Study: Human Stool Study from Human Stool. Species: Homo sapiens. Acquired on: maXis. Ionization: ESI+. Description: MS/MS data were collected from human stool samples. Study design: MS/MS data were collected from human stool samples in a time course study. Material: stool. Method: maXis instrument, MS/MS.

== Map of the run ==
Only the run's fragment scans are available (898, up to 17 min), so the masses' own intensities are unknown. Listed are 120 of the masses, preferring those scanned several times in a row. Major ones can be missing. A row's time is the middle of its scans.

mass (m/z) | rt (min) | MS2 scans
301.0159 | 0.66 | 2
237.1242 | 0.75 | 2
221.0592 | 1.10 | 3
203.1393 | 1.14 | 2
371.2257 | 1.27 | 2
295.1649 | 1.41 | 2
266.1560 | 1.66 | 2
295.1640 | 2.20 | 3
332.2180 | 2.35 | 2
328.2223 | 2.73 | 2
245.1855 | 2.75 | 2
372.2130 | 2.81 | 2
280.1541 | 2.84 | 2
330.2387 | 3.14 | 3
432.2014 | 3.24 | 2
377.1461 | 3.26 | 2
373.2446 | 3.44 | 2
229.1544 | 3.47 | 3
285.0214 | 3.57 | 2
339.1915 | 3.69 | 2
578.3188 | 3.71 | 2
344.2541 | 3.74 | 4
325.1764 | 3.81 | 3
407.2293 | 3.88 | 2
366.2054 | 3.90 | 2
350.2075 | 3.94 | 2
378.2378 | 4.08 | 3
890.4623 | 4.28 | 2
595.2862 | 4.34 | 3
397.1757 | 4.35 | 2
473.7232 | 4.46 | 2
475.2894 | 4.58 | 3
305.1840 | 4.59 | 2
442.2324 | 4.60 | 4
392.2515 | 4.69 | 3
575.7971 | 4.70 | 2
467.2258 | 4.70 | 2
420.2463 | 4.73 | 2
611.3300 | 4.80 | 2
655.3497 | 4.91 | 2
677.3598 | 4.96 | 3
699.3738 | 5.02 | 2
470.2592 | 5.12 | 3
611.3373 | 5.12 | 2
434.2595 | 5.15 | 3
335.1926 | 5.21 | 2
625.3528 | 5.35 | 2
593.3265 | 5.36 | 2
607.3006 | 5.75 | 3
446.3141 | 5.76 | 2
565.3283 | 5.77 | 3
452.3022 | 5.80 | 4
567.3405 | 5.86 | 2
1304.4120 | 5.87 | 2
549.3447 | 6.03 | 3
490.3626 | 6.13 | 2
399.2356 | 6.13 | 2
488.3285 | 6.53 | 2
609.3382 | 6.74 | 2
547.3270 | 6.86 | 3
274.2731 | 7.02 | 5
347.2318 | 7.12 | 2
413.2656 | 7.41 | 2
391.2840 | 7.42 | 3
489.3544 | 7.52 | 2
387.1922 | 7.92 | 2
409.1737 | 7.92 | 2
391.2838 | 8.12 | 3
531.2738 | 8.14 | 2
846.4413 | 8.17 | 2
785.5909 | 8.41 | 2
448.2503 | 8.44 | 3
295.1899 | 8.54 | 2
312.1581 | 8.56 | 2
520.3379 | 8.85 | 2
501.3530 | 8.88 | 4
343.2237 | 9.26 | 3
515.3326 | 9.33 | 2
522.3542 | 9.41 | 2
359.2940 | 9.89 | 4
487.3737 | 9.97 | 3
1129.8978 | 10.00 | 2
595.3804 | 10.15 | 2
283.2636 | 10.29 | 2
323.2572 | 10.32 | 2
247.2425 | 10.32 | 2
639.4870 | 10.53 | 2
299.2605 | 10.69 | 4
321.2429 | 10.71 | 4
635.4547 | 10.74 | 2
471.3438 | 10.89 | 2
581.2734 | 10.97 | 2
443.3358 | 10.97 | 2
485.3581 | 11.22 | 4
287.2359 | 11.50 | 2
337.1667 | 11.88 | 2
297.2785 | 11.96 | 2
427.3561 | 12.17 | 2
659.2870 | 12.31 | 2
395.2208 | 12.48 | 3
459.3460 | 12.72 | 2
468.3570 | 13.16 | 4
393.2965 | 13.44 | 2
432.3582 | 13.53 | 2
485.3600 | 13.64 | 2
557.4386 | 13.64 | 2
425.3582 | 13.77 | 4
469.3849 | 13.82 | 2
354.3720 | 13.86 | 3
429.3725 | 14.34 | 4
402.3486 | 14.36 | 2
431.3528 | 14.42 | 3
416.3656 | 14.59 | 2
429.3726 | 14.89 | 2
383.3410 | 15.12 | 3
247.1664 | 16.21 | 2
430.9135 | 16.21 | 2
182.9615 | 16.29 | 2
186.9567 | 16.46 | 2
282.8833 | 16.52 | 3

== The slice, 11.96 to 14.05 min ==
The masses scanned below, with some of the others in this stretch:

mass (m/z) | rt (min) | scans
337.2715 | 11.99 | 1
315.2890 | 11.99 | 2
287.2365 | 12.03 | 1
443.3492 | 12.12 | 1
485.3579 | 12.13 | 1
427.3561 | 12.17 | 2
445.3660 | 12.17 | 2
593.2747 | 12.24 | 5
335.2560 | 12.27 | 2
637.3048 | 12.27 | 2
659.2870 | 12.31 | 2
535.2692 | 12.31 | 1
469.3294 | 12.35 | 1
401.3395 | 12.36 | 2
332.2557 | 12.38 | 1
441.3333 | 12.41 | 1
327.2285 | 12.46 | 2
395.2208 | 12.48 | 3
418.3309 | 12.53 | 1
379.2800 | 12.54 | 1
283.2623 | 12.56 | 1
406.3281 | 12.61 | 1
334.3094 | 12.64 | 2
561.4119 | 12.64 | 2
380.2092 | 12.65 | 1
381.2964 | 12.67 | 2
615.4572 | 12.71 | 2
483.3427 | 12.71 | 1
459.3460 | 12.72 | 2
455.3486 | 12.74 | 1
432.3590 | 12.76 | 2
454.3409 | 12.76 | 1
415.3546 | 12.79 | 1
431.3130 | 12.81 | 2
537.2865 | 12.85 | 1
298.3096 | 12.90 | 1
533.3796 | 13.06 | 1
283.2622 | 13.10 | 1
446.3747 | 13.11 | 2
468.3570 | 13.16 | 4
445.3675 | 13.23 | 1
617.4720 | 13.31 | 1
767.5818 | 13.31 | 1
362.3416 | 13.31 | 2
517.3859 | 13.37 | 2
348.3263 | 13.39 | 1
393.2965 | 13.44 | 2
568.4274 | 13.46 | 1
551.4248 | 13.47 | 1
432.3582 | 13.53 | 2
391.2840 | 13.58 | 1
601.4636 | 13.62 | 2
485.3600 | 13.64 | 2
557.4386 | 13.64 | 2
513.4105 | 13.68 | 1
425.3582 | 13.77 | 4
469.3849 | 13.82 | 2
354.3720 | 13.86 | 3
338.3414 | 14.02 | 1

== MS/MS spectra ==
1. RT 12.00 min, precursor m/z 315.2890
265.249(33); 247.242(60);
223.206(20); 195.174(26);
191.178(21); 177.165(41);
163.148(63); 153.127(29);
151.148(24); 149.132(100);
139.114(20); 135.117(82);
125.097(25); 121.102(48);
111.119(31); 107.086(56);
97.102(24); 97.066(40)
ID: Ion C19H39O3+, likely [M+H]+ of C19H38O3; structure open. Confidence 0.96.
Fragment ions: 97.066: C6H9O+ | 97.102: C7H13+ | 107.086: C8H11+ | 121.102: C9H13+ | 125.097: C8H13O+ | 135.117: C10H15+ | 149.132: C11H17+ | 151.148: C11H19+ | 153.127: C10H17O+ | 163.148: C12H19+ | 247.242: C18H31+

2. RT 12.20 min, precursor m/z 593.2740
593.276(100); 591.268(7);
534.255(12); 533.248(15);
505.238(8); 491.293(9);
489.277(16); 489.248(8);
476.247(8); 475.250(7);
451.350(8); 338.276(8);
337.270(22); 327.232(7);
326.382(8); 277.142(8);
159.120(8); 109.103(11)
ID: Best ion formula, uncertain: C35H37N4O5+. A better scan would help confirm this.

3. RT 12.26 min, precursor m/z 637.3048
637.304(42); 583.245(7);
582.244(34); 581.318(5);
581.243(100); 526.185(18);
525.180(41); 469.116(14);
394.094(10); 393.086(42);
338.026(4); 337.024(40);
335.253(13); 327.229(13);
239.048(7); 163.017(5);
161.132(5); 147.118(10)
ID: Best ion formula, uncertain: C33H51O8P2+. Confidence 0.58.
Fragment ions: 147.118: C11H15+ | 161.132: C12H17+ | 327.229: C15H36O5P+ | 393.086: C15H23O8P2+ | 469.116: C21H27O8P2+ | 525.180: C25H35O8P2+ | 581.243: C29H43O8P2+ (C4H8 lost) | 581.318: C31H51O6P2+ (C2O2 lost) | 637.304: C33H51O8P2+ (precursor)
Structure candidates for C33H50O8P2 [M+H]+, most likely first: CC(C)(C)c1ccc(OP2(=O)OCC3(CO2)COP(=O)(Oc2ccc(C(C)(C)C)cc2C(C)(C)C)OC3)c(C(C)(C)C)c1, p=0.47 | something else, p=0.53

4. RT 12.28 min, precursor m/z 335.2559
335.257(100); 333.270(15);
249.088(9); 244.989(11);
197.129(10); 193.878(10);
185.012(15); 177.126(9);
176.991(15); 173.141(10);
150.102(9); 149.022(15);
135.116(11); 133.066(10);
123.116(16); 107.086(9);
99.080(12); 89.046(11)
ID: Ion formula C19H36NaO3+; adduct and structure open. This ion alone may not settle the call.

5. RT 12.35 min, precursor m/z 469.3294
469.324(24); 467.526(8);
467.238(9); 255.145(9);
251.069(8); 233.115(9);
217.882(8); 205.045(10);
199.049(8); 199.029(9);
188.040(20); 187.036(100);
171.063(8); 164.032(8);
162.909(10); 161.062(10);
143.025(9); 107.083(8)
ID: Best ion formula, uncertain: C28H46NaO4+. This ion alone may not settle the call. Confidence 0.72.
Fragment ions: 171.063: C6H12NaO4+ | 187.036: C9H8NaO3+ | 233.115: C12H18NaO3+ | 469.324: C28H46NaO4+ (precursor)

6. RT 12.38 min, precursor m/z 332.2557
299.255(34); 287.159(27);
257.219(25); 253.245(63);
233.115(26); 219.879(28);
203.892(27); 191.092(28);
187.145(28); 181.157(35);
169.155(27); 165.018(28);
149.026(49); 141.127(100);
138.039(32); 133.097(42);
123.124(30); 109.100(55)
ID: Best ion formula, uncertain: C21H34NO2+. A better scan would help confirm this. Some main peaks are unassigned, so the spectrum may be mixed.

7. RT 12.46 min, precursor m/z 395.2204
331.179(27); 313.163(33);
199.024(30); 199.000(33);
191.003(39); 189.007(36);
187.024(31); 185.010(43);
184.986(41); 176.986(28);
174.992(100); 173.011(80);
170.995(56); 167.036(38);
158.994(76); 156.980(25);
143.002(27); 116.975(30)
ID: Reads as metal adduct ion. A better scan would help confirm this. Confidence 0.69.

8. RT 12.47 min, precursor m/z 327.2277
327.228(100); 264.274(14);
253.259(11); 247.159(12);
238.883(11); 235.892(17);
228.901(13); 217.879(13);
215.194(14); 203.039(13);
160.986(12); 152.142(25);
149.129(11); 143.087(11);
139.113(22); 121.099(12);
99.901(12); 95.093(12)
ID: Best ion formula, uncertain: C20H32NaO2+. A better scan would help confirm this. Some main peaks are unassigned, so the spectrum may be mixed.

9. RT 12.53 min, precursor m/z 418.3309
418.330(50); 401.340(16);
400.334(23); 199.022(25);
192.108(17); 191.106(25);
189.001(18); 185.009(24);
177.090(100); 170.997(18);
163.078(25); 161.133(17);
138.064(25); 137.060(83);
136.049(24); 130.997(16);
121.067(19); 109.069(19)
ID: Best ion formula, uncertain: C26H44NO3+. Some main peaks are unassigned, so the spectrum may be mixed.

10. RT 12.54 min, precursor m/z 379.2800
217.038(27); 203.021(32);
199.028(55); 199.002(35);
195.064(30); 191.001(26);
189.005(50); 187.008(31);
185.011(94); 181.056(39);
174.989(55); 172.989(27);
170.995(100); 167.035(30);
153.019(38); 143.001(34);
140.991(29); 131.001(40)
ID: Best ion formula, uncertain: C23H39O4+. A better scan would help confirm this. Some main peaks are unassigned, so the spectrum may be mixed.

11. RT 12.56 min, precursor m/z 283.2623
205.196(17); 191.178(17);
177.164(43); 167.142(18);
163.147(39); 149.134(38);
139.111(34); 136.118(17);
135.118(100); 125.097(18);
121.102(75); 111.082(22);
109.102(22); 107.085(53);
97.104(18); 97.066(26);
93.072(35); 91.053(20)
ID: Ion C18H35O2+, likely [M+H]+ of C18H34O2; structure open. Confidence 0.83.
Fragment ions: 91.053: C7H7+ | 97.066: C6H9O+ | 107.085: C8H11+ | 109.102: C8H13+ | 111.082: C7H11O+ | 121.102: C9H13+ | 125.097: C8H13O+ | 135.118: C10H15+ | 139.111: C9H15O+ | 149.134: C11H17+ | 167.142: C11H19O+ | 205.196: C15H25+

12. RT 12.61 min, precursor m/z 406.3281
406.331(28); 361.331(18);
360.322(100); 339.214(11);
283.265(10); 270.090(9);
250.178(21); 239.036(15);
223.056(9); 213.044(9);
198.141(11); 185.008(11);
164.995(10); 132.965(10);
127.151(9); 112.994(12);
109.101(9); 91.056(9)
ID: Losses from the precursor: CH2O2 to 360.322. Candidate ion formulas, none certain: C20H44N3O5+ 0.20.

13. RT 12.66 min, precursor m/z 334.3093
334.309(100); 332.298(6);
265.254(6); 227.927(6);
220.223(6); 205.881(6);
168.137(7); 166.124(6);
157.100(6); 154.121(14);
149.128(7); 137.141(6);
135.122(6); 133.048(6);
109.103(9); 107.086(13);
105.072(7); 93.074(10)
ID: Best ion formula, uncertain: C22H40NO+. A better scan would help confirm this.

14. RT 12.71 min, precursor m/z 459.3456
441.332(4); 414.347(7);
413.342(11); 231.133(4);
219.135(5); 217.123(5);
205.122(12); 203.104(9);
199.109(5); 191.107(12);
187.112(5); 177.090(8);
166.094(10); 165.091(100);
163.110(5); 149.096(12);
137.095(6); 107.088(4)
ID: Ion C29H47O4+, likely [M+H]+ of C29H46O4; structure open. Confidence 0.71.
Fragment ions: 137.095: C9H13O+ | 149.096: C10H13O+ | 165.091: C10H13O2+ | 177.090: C11H13O2+ | 187.112: C13H15O+ | 191.107: C12H15O2+ | 205.122: C13H17O2+ | 217.123: C14H17O2+ | 413.342: C28H45O2+ (CH2O2 lost)
Structure candidates for C29H46O4 [M+H]+, most likely first: CC(=CCCC(C)CCCC(C)CCCC1(C)CCc2c(C)c(O)c(C)c(C)c2O1)C(=O)O (in silico), p=0.14 | Cc1c(C)c2c(c(C=O)c1O)CCC(C)(C(=O)CCC(C)CCCC(C)CCCC(C)C)O2, p=0.10 | something else, p=0.76

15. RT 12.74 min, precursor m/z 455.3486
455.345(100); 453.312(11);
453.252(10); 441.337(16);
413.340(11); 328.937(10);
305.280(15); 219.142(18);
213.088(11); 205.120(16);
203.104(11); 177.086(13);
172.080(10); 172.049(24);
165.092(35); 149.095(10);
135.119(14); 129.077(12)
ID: Losses from the precursor: C2H2O to 413.340.

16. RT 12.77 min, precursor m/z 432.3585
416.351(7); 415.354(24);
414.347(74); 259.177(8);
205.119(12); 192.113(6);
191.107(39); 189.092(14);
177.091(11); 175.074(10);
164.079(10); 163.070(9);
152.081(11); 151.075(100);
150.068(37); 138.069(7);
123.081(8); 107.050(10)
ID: Candidate ion formulas, none certain: C26H46N3O2+ 0.78; C24H51NO3P+ 0.18. Top candidate: [M+H]+ of C26H45N3O2. Assuming C26H46N3O2+: fragment formulas: 414.347 C26H44N3O+, 191.107 C12H15O2+, 189.092 C12H13O2+, 177.091 C11H13O2+, 151.075 C9H11O2+, 123.081 C8H11O+, 107.050 C7H7O+.

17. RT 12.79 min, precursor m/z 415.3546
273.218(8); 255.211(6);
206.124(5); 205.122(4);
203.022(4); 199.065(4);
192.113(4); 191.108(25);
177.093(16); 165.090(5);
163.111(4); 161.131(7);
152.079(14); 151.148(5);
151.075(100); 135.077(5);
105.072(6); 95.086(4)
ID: Best ion formula, uncertain: C28H47O2+. Confidence 0.87.
Fragment ions: 151.075: C9H11O2+ | 151.148: C11H19+ | 163.111: C11H15O+ | 165.090: C10H13O2+ | 177.093: C11H13O2+ | 191.108: C12H15O2+ | 205.122: C13H17O2+ | 255.211: C19H27+
Structure candidates for C28H46O2 [M+H]+, most likely first: CC(C)=CCCC(C)CCCC(C)CCCC1(C)CCc2cc(O)c(C)c(C)c2O1, p=0.28 | CC(C)=CCCC(C)CCCC(C)CCCC1(C)CCc2c(C)c(O)cc(C)c2O1, p=0.13 | something else, p=0.59

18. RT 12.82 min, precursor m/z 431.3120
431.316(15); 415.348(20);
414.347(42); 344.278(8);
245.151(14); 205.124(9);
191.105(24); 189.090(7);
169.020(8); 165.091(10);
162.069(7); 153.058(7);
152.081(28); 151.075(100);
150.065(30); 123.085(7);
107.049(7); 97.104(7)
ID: Best ion formula, uncertain: C27H43O4+. The call may need more than this one scan.

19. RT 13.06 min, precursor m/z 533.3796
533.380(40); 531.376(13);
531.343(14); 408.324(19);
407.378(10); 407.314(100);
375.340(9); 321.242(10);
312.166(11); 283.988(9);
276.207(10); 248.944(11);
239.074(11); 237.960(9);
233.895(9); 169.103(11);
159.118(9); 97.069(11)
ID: By mass alone: 159.118 C12H15+.

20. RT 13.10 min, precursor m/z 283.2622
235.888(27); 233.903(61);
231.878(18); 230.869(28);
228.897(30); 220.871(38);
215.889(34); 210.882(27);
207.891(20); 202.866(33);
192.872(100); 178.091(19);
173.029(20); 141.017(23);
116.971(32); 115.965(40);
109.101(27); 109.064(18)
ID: Best ion formula, uncertain: C18H35O2+. A better scan would help confirm this. Some main peaks are unassigned, so the spectrum may be mixed.

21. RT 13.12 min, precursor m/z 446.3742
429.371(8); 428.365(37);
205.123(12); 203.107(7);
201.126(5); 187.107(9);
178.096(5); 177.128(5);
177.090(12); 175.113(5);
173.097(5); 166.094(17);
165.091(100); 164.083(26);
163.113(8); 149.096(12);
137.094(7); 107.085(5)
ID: Best ion formula, uncertain: C29H49O3+. What was isolated is the M+1 isotope of that ion. Confidence 0.51.

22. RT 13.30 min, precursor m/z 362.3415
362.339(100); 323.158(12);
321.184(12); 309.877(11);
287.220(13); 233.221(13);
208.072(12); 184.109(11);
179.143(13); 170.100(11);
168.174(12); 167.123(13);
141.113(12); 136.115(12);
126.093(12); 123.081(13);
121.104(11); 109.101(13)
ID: Best ion formula, uncertain: C24H44NO+. A better scan would help confirm this. Some main peaks are unassigned, so the spectrum may be mixed.

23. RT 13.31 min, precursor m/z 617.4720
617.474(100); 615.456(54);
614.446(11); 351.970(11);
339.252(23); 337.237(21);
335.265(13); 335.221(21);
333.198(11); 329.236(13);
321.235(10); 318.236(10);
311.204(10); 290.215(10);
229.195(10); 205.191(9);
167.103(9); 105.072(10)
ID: Best ion formula, uncertain: C36H66NaO6+. A better scan would help confirm this.

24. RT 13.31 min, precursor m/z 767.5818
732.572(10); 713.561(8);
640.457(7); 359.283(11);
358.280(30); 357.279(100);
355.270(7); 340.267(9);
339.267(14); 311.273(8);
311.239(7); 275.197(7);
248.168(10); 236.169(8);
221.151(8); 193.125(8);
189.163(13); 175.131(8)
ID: Ion C48H79O7+, likely [M+H]+ of C48H78O7; structure open. Confidence 0.76.
Fragment ions: 189.163: C14H21+ | 311.239: C22H31O+ | 311.273: C23H35+ | 339.267: C24H35O+ | 357.279: C24H37O2+
Structure candidates for C48H78O7 [M+H]+, most likely first: CC(CCC(=O)OC1CCC2(C)C(C1)CC(O)C1C2CCC2(C)C(C(C)CCC(=O)O)CCC12)C1CCC2C3C(O)CC4CC(O)CCC4(C)C3CCC12C, p=0.15 | something else, p=0.85

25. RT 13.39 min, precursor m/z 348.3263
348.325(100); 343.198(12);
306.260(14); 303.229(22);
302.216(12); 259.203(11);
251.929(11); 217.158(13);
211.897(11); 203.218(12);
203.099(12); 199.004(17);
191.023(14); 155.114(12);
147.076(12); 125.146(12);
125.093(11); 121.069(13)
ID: Best ion formula, uncertain: C23H42NO+. A better scan would help confirm this. Some main peaks are unassigned, so the spectrum may be mixed.

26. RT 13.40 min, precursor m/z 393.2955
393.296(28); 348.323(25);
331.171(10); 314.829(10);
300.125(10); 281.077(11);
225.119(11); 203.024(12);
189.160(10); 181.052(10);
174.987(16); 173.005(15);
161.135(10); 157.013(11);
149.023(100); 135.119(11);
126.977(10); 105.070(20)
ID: Best ion formula, uncertain: C22H42NaO4+. A better scan would help confirm this.

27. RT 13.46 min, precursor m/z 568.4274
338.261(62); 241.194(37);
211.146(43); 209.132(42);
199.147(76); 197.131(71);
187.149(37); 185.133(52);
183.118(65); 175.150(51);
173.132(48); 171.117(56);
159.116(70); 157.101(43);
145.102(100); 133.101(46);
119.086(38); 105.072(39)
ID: By mass alone: 145.102 C11H13+, 119.086 C9H11+.

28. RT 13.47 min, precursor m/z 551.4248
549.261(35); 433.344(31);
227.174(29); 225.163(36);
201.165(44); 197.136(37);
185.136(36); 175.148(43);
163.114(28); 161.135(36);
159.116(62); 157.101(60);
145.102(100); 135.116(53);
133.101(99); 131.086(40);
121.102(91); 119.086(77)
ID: Best ion formula, uncertain: C40H55O+. Confidence 0.87.
Fragment ions: 119.086: C9H11+ | 121.102: C9H13+ | 131.086: C10H11+ | 133.101: C10H13+ | 135.116: C10H15+ | 145.102: C11H13+ | 157.101: C12H13+ | 175.148: C13H19+ | 201.165: C15H21+ | 225.163: C17H21+ | 433.344: C31H45O+

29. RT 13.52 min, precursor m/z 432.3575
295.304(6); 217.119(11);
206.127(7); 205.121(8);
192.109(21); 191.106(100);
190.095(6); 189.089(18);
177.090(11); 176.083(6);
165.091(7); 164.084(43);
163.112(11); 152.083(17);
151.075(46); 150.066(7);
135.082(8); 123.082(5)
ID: By mass alone: 135.082 C9H11O+, 123.082 C8H11O+. Candidate ion formulas, none certain: C26H46N3O2+ 0.19.

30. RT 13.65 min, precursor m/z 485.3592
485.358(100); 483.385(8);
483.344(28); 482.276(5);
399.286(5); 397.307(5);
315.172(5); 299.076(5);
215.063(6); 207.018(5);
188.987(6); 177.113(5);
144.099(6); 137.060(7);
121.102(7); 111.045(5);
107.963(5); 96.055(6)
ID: By mass alone: 121.102 C9H13+, 111.045 C6H7O2+.

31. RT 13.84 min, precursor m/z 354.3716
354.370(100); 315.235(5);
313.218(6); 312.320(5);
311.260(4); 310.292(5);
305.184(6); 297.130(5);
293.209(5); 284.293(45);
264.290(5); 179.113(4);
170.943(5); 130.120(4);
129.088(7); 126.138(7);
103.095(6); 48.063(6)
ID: Ion formula C23H48NO+; adduct and structure open. A better scan would help confirm this.

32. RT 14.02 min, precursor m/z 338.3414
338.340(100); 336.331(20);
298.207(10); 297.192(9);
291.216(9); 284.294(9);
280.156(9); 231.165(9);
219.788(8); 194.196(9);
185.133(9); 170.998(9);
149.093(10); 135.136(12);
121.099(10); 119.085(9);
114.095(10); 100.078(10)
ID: Best ion formula, uncertain: C22H44NO+. A better scan would help confirm this.

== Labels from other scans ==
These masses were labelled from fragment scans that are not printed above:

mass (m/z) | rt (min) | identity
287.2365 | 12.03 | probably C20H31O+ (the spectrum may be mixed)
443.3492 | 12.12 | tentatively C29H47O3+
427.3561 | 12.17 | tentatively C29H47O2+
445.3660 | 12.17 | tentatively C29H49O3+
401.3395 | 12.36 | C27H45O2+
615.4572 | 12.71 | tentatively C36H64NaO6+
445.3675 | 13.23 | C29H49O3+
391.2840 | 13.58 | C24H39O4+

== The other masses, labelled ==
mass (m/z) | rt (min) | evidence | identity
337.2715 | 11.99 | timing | probably [M+Na]+ of the molecule that gives 315.2890 (C19H38O3)
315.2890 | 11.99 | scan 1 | probably C19H38O3 [M+H]+
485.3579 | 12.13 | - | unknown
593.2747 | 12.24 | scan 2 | tentatively C35H37N4O5+
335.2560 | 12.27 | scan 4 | probably C19H36NaO3+
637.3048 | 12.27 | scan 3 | tentatively C33H51O8P2+
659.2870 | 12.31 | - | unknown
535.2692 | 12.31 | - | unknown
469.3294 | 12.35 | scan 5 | tentatively C28H46NaO4+
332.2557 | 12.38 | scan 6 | tentatively C21H34NO2+ (the spectrum may be mixed)
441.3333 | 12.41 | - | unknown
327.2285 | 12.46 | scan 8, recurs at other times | tentatively C20H32NaO2+ (the spectrum may be mixed) (perhaps background, or a peak's tail)
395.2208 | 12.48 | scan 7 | probably a metal adduct ion
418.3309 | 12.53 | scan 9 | tentatively C26H44NO3+ (the spectrum may be mixed)
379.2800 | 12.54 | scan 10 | tentatively C23H39O4+ (the spectrum may be mixed)
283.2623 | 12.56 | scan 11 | probably C18H34O2 [M+H]+
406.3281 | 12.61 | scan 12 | unknown
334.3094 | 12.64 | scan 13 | tentatively C22H40NO+
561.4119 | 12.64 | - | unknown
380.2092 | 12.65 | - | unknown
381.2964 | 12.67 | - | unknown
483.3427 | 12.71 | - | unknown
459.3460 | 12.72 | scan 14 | probably C29H46O4 [M+H]+
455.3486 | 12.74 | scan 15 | unknown
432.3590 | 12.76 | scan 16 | unknown
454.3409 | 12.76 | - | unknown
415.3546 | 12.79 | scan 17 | tentatively C28H47O2+
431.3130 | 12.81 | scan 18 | tentatively C27H43O4+
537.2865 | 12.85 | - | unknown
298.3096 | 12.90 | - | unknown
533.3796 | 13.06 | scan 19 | unknown
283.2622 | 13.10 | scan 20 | tentatively C18H35O2+ (the spectrum may be mixed)
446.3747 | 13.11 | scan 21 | perhaps an isotope peak of C29H49O3+
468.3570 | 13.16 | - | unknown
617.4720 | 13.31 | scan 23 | tentatively C36H66NaO6+
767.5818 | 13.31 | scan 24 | probably C48H78O7 [M+H]+
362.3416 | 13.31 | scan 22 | tentatively C24H44NO+ (the spectrum may be mixed)
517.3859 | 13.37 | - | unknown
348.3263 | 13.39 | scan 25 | tentatively C23H42NO+ (the spectrum may be mixed)
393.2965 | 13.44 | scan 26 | tentatively C22H42NaO4+
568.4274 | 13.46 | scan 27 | unknown
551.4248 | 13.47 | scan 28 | tentatively C40H55O+
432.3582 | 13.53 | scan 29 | unknown
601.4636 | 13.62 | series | probably a PEG-type polymer or detergent, in a series 44.026 Da apart in neutral mass
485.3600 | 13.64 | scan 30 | unknown
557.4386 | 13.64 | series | probably a PEG-type polymer or detergent, in a series 44.026 Da apart in neutral mass
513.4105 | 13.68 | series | probably a PEG-type polymer or detergent, in a series 44.026 Da apart in neutral mass
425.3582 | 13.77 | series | probably a PEG-type polymer or detergent, in a series 44.026 Da apart in neutral mass
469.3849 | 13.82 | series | probably a PEG-type polymer or detergent, in a series 44.026 Da apart in neutral mass
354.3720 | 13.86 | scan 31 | probably C23H48NO+
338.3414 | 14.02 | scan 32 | tentatively C22H44NO+

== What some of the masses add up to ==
- At 11.99 min, 2 masses probably come from one molecule, C19H38O3: 315.2890 [M+H]+ and 337.2715 [M+Na]+.